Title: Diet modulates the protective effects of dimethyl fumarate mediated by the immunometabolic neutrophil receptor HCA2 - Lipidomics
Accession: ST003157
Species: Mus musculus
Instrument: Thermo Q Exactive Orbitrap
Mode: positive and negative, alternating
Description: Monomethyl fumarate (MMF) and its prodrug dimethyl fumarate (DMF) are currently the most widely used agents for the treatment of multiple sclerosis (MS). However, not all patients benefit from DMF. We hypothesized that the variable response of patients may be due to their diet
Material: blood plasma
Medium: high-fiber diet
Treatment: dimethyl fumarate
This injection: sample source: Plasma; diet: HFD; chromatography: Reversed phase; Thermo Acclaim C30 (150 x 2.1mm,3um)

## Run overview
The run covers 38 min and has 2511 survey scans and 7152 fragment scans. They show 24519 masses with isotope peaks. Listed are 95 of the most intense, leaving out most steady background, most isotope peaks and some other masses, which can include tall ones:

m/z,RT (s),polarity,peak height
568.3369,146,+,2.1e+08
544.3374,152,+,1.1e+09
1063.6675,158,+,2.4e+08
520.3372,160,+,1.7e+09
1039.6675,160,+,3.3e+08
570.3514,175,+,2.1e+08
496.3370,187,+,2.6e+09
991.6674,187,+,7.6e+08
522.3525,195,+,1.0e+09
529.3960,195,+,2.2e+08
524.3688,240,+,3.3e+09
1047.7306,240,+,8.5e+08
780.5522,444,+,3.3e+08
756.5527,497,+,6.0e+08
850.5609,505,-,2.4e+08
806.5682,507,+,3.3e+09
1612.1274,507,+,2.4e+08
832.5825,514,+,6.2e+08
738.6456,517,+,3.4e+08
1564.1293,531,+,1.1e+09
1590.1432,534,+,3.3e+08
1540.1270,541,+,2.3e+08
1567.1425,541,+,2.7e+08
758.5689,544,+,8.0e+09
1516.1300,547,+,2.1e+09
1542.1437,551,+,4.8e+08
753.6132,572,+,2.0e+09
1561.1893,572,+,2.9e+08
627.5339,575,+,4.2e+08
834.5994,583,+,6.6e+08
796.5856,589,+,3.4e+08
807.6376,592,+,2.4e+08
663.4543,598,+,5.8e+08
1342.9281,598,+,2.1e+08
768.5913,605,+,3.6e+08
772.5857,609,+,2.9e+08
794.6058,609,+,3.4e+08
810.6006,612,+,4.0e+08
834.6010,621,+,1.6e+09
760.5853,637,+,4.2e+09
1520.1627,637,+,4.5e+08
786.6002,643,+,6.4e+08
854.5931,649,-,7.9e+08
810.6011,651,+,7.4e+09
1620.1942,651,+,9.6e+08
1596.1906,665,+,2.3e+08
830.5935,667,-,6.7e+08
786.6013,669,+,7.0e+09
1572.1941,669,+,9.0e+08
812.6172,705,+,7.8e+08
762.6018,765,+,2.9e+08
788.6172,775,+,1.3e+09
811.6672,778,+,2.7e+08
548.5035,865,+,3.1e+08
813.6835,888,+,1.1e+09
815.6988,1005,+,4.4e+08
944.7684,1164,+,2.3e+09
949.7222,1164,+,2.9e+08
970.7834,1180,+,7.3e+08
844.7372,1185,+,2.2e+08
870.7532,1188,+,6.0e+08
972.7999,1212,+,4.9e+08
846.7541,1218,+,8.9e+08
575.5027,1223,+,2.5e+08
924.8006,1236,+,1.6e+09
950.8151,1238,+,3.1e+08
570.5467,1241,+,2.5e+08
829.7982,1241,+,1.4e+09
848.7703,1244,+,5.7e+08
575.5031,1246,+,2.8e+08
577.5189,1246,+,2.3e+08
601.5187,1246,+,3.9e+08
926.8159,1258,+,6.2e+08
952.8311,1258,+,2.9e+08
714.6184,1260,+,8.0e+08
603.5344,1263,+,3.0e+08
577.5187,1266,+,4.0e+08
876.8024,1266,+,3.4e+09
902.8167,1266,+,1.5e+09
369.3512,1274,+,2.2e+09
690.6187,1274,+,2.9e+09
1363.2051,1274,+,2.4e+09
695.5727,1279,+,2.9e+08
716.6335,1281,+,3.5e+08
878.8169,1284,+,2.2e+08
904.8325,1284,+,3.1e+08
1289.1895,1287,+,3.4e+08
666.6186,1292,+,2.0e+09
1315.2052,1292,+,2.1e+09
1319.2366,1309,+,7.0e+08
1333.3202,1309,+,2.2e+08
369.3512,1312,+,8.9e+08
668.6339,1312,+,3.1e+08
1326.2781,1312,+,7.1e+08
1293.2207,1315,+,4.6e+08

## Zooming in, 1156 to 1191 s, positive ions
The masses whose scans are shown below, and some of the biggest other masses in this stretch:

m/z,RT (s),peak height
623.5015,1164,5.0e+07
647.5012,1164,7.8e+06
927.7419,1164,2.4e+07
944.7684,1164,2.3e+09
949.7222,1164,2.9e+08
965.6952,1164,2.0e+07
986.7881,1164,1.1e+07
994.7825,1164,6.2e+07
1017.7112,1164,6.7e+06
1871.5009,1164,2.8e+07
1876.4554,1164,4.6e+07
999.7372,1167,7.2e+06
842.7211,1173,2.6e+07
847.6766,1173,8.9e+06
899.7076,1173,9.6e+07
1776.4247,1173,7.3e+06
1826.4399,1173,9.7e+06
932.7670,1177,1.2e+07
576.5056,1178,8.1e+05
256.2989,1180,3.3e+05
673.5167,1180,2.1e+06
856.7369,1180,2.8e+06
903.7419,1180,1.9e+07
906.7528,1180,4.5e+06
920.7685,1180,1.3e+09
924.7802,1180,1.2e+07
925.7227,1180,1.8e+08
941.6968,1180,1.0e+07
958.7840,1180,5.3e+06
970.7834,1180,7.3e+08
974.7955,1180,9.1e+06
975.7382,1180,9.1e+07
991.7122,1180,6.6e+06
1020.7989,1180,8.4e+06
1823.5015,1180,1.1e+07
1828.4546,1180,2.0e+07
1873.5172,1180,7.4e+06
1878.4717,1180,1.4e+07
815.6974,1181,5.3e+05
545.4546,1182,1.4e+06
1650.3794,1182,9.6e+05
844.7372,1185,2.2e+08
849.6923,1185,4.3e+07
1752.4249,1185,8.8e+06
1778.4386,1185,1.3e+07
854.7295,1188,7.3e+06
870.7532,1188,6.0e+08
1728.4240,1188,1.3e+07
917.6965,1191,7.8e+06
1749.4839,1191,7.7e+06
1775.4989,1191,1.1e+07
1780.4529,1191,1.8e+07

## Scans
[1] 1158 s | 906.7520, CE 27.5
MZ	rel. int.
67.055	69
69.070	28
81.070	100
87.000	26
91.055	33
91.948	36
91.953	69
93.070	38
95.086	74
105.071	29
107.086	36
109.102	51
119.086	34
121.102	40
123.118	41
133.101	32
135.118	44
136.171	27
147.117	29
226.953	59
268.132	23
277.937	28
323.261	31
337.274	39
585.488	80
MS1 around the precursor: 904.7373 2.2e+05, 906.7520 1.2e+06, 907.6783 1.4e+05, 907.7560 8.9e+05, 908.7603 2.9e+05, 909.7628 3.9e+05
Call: Ion C58H100NO6+, likely [M+NH4]+ of C58H96O6; structure open.
Peak formulas, by exact mass: 585.488 C38H65O4+; 337.274 C21H37O3+; 323.261 C20H35O3+; 147.117 C11H15+; 135.118 C10H15+; 133.101 C10H13+; 123.118 C9H15+; 121.102 C9H13+; 119.086 C9H11+; 109.102 C8H13+; 107.086 C8H11+; 105.071 C8H9+; 95.086 C7H11+; 93.070 C7H9+; 91.055 C7H7+; 81.070 C6H9+; 69.070 C5H9+; 67.055 C5H7+

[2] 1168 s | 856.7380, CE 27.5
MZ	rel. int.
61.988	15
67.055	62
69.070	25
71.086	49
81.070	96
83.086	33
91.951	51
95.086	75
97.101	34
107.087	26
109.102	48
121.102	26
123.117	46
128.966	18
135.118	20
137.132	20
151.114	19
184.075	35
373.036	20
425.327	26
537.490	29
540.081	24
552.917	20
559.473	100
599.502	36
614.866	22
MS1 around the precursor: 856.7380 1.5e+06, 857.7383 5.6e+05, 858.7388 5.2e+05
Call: Level 4: C54H98NO6+.
Peak formulas, by exact mass: 599.502 C39H67O4+; 559.473 C36H63O4+; 537.490 C34H65O4+; 425.327 C25H45O5+; 184.075 C12H10NO+; 137.132 C10H17+; 135.118 C10H15+; 123.117 C9H15+; 121.102 C9H13+; 109.102 C8H13+; 107.087 C8H11+; 97.101 C7H13+; 95.086 C7H11+; 83.086 C6H11+; 81.070 C6H9+; 71.086 C5H11+; 69.070 C5H9+; 67.055 C5H7+

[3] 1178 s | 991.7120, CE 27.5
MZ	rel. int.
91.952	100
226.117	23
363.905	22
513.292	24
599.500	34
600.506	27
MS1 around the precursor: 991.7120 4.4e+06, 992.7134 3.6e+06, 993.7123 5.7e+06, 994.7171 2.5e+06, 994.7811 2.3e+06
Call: Ion formula probably C63H100KO6+. Another ion of the same compound would help confirm this. Some main peaks are unassigned, so the spectrum may be mixed.

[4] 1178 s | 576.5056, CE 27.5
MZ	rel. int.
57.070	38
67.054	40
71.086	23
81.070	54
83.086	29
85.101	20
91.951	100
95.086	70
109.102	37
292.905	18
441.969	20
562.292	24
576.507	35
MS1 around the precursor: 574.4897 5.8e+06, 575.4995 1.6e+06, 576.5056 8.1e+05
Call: Ion formula probably C37H67O4+. The selected precursor is its M+1 isotope peak.

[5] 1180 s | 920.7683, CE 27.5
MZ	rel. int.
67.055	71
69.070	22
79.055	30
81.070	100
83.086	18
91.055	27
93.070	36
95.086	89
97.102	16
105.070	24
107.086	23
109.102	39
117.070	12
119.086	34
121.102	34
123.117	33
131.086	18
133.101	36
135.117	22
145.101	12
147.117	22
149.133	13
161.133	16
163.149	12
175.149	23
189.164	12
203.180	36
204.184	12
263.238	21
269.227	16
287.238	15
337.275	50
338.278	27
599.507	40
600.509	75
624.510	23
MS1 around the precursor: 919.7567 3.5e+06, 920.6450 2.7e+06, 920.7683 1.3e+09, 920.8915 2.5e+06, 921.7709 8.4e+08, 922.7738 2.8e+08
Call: [M+NH4]+ of TG 56:8, C59H98O6 (rule-based lipid annotation). Only the total of carbons and double bonds is known.
Peak formulas, by exact mass: 599.507 C39H67O4+; 337.275 C21H37O3+; 287.238 C20H31O+; 269.227 C20H29+; 263.238 C18H31O+; 203.180 C15H23+; 189.164 C14H21+; 175.149 C13H19+; 163.149 C12H19+; 161.133 C12H17+; 149.133 C11H17+; 147.117 C11H15+; 145.101 C11H13+; 135.117 C10H15+; 133.101 C10H13+; 131.086 C10H11+; 123.117 C9H15+; 121.102 C9H13+; 119.086 C9H11+; 117.070 C9H9+; 109.102 C8H13+; 107.086 C8H11+; 105.070 C8H9+; 97.102 C7H13+; 95.086 C7H11+; 93.070 C7H9+; 91.055 C7H7+; 83.086 C6H11+; 81.070 C6H9+; 79.055 C6H7+; 69.070 C5H9+; 67.055 C5H7+

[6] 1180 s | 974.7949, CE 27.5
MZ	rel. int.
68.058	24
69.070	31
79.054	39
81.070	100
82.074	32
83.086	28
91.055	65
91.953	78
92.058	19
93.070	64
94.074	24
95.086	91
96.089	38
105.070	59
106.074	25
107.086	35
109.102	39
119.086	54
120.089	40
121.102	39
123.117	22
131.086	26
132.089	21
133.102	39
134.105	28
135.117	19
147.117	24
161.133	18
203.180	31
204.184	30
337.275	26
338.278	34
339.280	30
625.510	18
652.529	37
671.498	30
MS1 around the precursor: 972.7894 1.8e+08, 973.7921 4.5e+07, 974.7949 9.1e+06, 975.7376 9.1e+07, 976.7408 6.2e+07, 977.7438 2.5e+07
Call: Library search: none. No formula scored well. Small ions: 161.133 C12H17+, 147.117 C11H15+, 135.117 C10H15+, 133.102 C10H13+, 131.086 C10H11+, 123.117 C9H15+, 121.102 C9H13+, 119.086 C9H11+, 109.102 C8H13+, 107.086 C8H11+, 105.070 C8H9+, 95.086 C7H11+, 93.070 C7H9+, 91.055 C7H7+, 83.086 C6H11+, 81.070 C6H9+, 79.054 C6H7+, 69.070 C5H9+. Often a marker: 91.055 (benzyl or tropylium); isomers are possible.

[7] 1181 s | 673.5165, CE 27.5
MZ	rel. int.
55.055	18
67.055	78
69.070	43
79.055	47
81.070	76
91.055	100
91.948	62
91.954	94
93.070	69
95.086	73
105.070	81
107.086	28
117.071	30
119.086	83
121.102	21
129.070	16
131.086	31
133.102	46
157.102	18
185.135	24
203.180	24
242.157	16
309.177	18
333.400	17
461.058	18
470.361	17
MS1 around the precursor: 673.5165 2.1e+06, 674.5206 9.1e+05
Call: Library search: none. No formula scored well. Small ions: 157.102 C12H13+, 133.102 C10H13+, 131.086 C10H11+, 129.070 C10H9+, 121.102 C9H13+, 119.086 C9H11+, 117.071 C9H9+, 107.086 C8H11+, 105.070 C8H9+, 95.086 C7H11+, 93.070 C7H9+, 91.055 C7H7+, 81.070 C6H9+, 79.055 C6H7+, 69.070 C5H9+, 67.055 C5H7+, 55.055 C4H7+. Often a marker: 91.055 (benzyl or tropylium); isomers are possible.

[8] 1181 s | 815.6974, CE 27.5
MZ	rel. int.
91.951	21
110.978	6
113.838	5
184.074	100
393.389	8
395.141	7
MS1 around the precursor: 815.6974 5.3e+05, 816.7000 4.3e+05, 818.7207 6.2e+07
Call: Ion C47H96N2O6P+, likely [M+H]+ of C47H95N2O6P; structure open. Likely class: Sphingolipids.
Peak formulas, by exact mass: 184.074 C5H15NO4P+

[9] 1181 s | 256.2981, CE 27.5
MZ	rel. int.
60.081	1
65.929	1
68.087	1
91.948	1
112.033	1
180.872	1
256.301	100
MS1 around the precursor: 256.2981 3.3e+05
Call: Ion formula probably C17H38N+. This scan alone may not settle the call.

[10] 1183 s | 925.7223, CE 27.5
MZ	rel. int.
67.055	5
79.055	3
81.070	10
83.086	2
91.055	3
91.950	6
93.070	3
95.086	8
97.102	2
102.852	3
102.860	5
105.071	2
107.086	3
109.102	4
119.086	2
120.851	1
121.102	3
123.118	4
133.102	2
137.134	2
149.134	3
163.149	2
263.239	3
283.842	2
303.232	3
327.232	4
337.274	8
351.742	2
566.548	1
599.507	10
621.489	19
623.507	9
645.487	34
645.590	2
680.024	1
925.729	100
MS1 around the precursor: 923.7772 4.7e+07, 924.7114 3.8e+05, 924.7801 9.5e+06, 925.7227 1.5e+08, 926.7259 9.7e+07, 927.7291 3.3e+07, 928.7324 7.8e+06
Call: Comes out with scan 5, and the two masses fit one molecule, C59H98O6, as [M+NH4]+ there and [M+Na]+ here. So this ion is probably C59H98NaO6+.
Peak formulas, by exact mass: 925.729 precursor; 263.239 C18H31O+; 163.149 C12H19+; 149.134 C11H17+; 137.134 C10H17+; 133.102 C10H13+; 123.118 C9H15+; 121.102 C9H13+; 119.086 C9H11+; 109.102 C8H13+; 107.086 C8H11+; 105.071 C8H9+; 97.102 C7H13+; 95.086 C7H11+; 93.070 C7H9+; 91.055 C7H7+; 83.086 C6H11+; 81.070 C6H9+; 79.055 C6H7+; 67.055 C5H7+

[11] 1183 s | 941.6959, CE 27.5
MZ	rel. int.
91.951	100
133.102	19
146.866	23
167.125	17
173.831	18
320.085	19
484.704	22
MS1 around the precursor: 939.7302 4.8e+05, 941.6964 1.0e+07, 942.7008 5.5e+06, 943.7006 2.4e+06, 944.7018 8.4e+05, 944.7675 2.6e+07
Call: Elutes with scan 5, and the two masses fit one molecule, C59H98O6, as [M+NH4]+ there and [M+K]+ here. So this ion is probably C59H98KO6+.

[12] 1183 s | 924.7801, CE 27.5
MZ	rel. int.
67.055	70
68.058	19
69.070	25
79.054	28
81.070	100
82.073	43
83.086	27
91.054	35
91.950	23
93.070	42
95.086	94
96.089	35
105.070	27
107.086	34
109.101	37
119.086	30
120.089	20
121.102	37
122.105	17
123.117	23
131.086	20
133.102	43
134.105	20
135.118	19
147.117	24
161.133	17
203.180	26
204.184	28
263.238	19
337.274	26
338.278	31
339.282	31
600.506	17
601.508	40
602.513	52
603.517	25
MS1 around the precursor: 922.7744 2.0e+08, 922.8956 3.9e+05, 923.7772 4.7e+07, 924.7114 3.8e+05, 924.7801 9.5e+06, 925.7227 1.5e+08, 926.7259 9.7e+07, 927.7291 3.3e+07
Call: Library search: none. No formula scored well. Small ions: 161.133 C12H17+, 147.117 C11H15+, 135.118 C10H15+, 133.102 C10H13+, 131.086 C10H11+, 123.117 C9H15+, 121.102 C9H13+, 119.086 C9H11+, 109.101 C8H13+, 107.086 C8H11+, 105.070 C8H9+, 95.086 C7H11+, 93.070 C7H9+, 91.054 C7H7+, 83.086 C6H11+, 81.070 C6H9+, 79.054 C6H7+, 69.070 C5H9+, 67.055 C5H7+. Often a marker: 91.054 (benzyl or tropylium); isomers are possible.

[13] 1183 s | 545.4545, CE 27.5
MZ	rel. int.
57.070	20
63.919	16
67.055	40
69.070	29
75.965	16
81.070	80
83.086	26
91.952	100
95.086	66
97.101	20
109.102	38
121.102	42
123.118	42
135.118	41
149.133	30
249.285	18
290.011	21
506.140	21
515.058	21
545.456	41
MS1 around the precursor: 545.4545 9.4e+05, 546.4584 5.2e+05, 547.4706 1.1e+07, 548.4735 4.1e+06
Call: Ion formula C33H62NaO4+; adduct and structure open. Another ion of the same compound would help confirm this.
Peak formulas, by exact mass: 545.456 precursor; 149.133 C11H17+; 135.118 C10H15+; 123.118 C9H15+; 121.102 C9H13+; 109.102 C8H13+; 97.101 C7H13+; 95.086 C7H11+; 83.086 C6H11+; 81.070 C6H9+; 69.070 C5H9+; 67.055 C5H7+; 57.070 C4H9+

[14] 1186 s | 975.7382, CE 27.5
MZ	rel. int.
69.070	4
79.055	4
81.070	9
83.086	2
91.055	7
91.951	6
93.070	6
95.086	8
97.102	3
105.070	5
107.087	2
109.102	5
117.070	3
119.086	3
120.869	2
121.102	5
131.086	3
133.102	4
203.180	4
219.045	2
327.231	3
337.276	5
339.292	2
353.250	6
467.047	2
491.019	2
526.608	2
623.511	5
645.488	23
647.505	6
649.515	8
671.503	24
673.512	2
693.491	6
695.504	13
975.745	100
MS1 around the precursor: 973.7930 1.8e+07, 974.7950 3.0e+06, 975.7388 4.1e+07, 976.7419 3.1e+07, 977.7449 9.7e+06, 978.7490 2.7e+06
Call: Elutes with scan 3, and the two masses fit one molecule, C63H100O6, as [M+K]+ there and [M+Na]+ here. The ion is then C63H100NaO6+.
Peak formulas, by exact mass: 975.745 precursor; 649.515 C41H70NaO4+; 623.511 C41H67O4+; 353.250 C24H33O2+; 339.292 C21H39O3+; 337.276 C21H37O3+; 203.180 C15H23+; 133.102 C10H13+; 131.086 C10H11+; 121.102 C9H13+; 119.086 C9H11+; 117.070 C9H9+; 109.102 C8H13+; 107.087 C8H11+; 105.070 C8H9+; 97.102 C7H13+; 95.086 C7H11+; 93.070 C7H9+; 91.055 C7H7+; 83.086 C6H11+; 81.070 C6H9+; 79.055 C6H7+; 69.070 C5H9+

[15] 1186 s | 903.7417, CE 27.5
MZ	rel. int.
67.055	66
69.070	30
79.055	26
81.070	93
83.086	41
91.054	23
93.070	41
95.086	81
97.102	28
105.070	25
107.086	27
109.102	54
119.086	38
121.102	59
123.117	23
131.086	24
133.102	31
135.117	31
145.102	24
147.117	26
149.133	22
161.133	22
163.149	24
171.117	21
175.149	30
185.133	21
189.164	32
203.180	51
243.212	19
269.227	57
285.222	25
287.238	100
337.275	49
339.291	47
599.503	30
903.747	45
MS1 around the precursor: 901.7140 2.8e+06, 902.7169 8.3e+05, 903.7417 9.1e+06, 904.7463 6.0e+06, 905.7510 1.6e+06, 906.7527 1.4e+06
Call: Elutes with scan 5, and the two masses fit one molecule, C59H98O6, as [M+NH4]+ there and [M+H]+ here. So this ion is probably C59H99O6+.
Peak formulas, by exact mass: 903.747 precursor; 599.503 C39H67O4+; 339.291 C21H39O3+; 337.275 C21H37O3+; 287.238 C20H31O+; 285.222 C20H29O+; 269.227 C20H29+; 243.212 C18H27+; 203.180 C15H23+; 189.164 C14H21+; 185.133 C14H17+; 175.149 C13H19+; 171.117 C13H15+; 163.149 C12H19+; 161.133 C12H17+; 149.133 C11H17+; 147.117 C11H15+; 145.102 C11H13+; 135.117 C10H15+; 133.102 C10H13+; 131.086 C10H11+; 123.117 C9H15+; 121.102 C9H13+; 119.086 C9H11+; 109.102 C8H13+; 107.086 C8H11+; 105.070 C8H9+; 97.102 C7H13+; 95.086 C7H11+; 93.070 C7H9+; 91.054 C7H7+; 83.086 C6H11+; 81.070 C6H9+; 79.055 C6H7+; 69.070 C5H9+; 67.055 C5H7+

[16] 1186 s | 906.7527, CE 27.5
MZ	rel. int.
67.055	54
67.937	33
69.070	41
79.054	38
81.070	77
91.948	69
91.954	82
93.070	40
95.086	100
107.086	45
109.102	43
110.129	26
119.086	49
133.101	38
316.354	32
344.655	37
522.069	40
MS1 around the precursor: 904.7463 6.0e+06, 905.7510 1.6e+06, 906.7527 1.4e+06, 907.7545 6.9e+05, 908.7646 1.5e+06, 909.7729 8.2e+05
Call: Ion formula probably C58H100NO6+.
Peak formulas, by exact mass: 133.101 C10H13+; 119.086 C9H11+; 109.102 C8H13+; 107.086 C8H11+; 95.086 C7H11+; 93.070 C7H9+; 81.070 C6H9+; 79.054 C6H7+; 69.070 C5H9+; 67.055 C5H7+

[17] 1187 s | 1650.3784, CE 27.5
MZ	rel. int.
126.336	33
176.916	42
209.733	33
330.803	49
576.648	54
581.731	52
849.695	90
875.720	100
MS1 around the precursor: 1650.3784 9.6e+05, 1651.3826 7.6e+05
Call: Ion formula probably C106H185O12+. Another ion of the same compound would help confirm this. Some main peaks are unassigned, so the spectrum may be mixed.

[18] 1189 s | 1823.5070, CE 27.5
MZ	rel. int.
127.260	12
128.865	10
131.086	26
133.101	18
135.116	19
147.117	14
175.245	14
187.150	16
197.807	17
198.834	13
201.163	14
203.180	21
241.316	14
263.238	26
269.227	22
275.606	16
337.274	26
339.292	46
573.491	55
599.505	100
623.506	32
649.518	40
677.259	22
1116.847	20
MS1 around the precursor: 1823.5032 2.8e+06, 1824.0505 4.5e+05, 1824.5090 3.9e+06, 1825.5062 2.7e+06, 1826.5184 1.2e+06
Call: Ion formula probably C118H200NO12+. Another ion of the same compound would help confirm this. Some main peaks are unassigned, so the spectrum may be mixed.

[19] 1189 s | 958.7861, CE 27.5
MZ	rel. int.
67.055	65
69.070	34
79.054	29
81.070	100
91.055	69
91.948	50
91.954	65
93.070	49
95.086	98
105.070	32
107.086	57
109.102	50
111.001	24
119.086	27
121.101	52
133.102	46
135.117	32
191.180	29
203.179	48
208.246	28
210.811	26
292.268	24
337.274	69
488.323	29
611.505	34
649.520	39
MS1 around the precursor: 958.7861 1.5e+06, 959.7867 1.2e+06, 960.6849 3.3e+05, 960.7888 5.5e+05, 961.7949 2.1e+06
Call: Ion C62H104NO6+, likely [M+NH4]+ of C62H100O6; structure open.
Peak formulas, by exact mass: 649.520 C43H69O4+; 611.505 C40H67O4+; 337.274 C21H37O3+; 203.179 C15H23+; 191.180 C14H23+; 135.117 C10H15+; 133.102 C10H13+; 121.101 C9H13+; 119.086 C9H11+; 109.102 C8H13+; 107.086 C8H11+; 105.070 C8H9+; 95.086 C7H11+; 93.070 C7H9+; 91.055 C7H7+; 81.070 C6H9+; 79.054 C6H7+; 69.070 C5H9+; 67.055 C5H7+

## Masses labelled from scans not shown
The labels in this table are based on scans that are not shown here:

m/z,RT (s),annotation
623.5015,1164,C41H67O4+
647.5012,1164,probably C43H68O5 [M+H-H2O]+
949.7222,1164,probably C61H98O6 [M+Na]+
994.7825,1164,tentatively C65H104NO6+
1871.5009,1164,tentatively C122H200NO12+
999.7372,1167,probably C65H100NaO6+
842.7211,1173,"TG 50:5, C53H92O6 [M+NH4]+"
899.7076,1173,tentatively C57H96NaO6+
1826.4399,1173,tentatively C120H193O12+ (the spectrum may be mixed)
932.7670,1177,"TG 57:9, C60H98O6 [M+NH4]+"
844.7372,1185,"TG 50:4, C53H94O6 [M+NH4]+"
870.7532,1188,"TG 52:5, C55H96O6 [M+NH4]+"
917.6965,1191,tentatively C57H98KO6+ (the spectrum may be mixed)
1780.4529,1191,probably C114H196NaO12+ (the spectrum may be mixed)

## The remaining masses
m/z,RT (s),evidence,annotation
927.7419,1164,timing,probably [M+H]+ of the molecule that gives 949.7222 (C61H98O6)
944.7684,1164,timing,probably [M+NH4]+ of the molecule that gives 949.7222 (C61H98O6)
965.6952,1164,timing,probably [M+K]+ of the molecule that gives 949.7222 (C61H98O6)
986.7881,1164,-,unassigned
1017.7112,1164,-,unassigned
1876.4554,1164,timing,probably [2M+Na]+ of the molecule that gives 949.7222 (C61H98O6)
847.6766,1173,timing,probably [M+Na]+ of the molecule that gives 842.7211 (TG 50:5)
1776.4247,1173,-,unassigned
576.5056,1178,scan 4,perhaps an isotope peak of C37H67O4+
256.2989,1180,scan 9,tentatively C17H38N+
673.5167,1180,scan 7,unassigned
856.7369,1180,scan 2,C54H98NO6+
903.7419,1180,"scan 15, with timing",probably [M+H]+ of the molecule that gives 920.7685 (TG 56:8)
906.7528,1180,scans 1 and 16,probably C58H96O6 [M+NH4]+
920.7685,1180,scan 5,"TG 56:8, C59H98O6 [M+NH4]+"
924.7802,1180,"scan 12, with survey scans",probably an isotope peak of 920.7685
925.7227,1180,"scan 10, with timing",probably [M+Na]+ of the molecule that gives 920.7685 (TG 56:8)
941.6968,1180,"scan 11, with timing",probably [M+K]+ of the molecule that gives 920.7685 (TG 56:8)
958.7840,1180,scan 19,probably C62H100O6 [M+NH4]+
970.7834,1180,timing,probably [M+NH4]+ of the molecule that gives 975.7382 (tentatively C63H100O6)
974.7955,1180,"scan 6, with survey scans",probably an isotope peak of 970.7834
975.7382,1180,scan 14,"tentatively C63H100NaO6+, which with 970.7834 and 991.7122 fits [M+Na]+ of C63H100O6"
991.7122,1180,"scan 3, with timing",probably [M+K]+ of the molecule that gives 975.7382 (tentatively C63H100O6)
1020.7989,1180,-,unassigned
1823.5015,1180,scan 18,tentatively C118H200NO12+ (the spectrum may be mixed)
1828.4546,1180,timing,probably [2M+Na]+ of the molecule that gives 920.7685 (TG 56:8)
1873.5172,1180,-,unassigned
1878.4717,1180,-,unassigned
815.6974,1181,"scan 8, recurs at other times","probably C47H95N2O6P [M+H]+ (perhaps background, or a peak's tail)"
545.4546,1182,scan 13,probably C33H62NaO4+
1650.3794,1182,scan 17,tentatively C106H185O12+ (the spectrum may be mixed)
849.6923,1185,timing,probably [M+Na]+ of the molecule that gives 844.7372 (TG 50:4)
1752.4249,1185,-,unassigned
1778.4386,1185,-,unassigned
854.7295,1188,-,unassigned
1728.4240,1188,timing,probably [2M+Na]+ of the molecule that gives 870.7532 (TG 52:5)
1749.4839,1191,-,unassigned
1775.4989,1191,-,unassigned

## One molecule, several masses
- At 1164 s, 5 masses probably come from one molecule, C61H98O6: 949.7222 [M+Na]+, 927.7419 [M+H]+, 944.7684 [M+NH4]+, 965.6952 [M+K]+ and 1876.4554 [2M+Na]+.
- At 1173 s, 2 masses probably come from one molecule, TG 50:5 (C53H92O6): 842.7211 [M+NH4]+ and 847.6766 [M+Na]+.
- At 1180 s, 5 masses probably come from one molecule, TG 56:8 (C59H98O6): 920.7685 [M+NH4]+, 903.7419 [M+H]+, 925.7227 [M+Na]+, 941.6968 [M+K]+ and 1828.4546 [2M+Na]+.
- At 1180 s, 3 masses probably come from one molecule, C63H100O6: 975.7382 [M+Na]+, 970.7834 [M+NH4]+ and 991.7122 [M+K]+.
- At 1185 s, 2 masses probably come from one molecule, TG 50:4 (C53H94O6): 844.7372 [M+NH4]+ and 849.6923 [M+Na]+.
- At 1188 s, 2 masses probably come from one molecule, TG 52:5 (C55H96O6): 870.7532 [M+NH4]+ and 1728.4240 [2M+Na]+.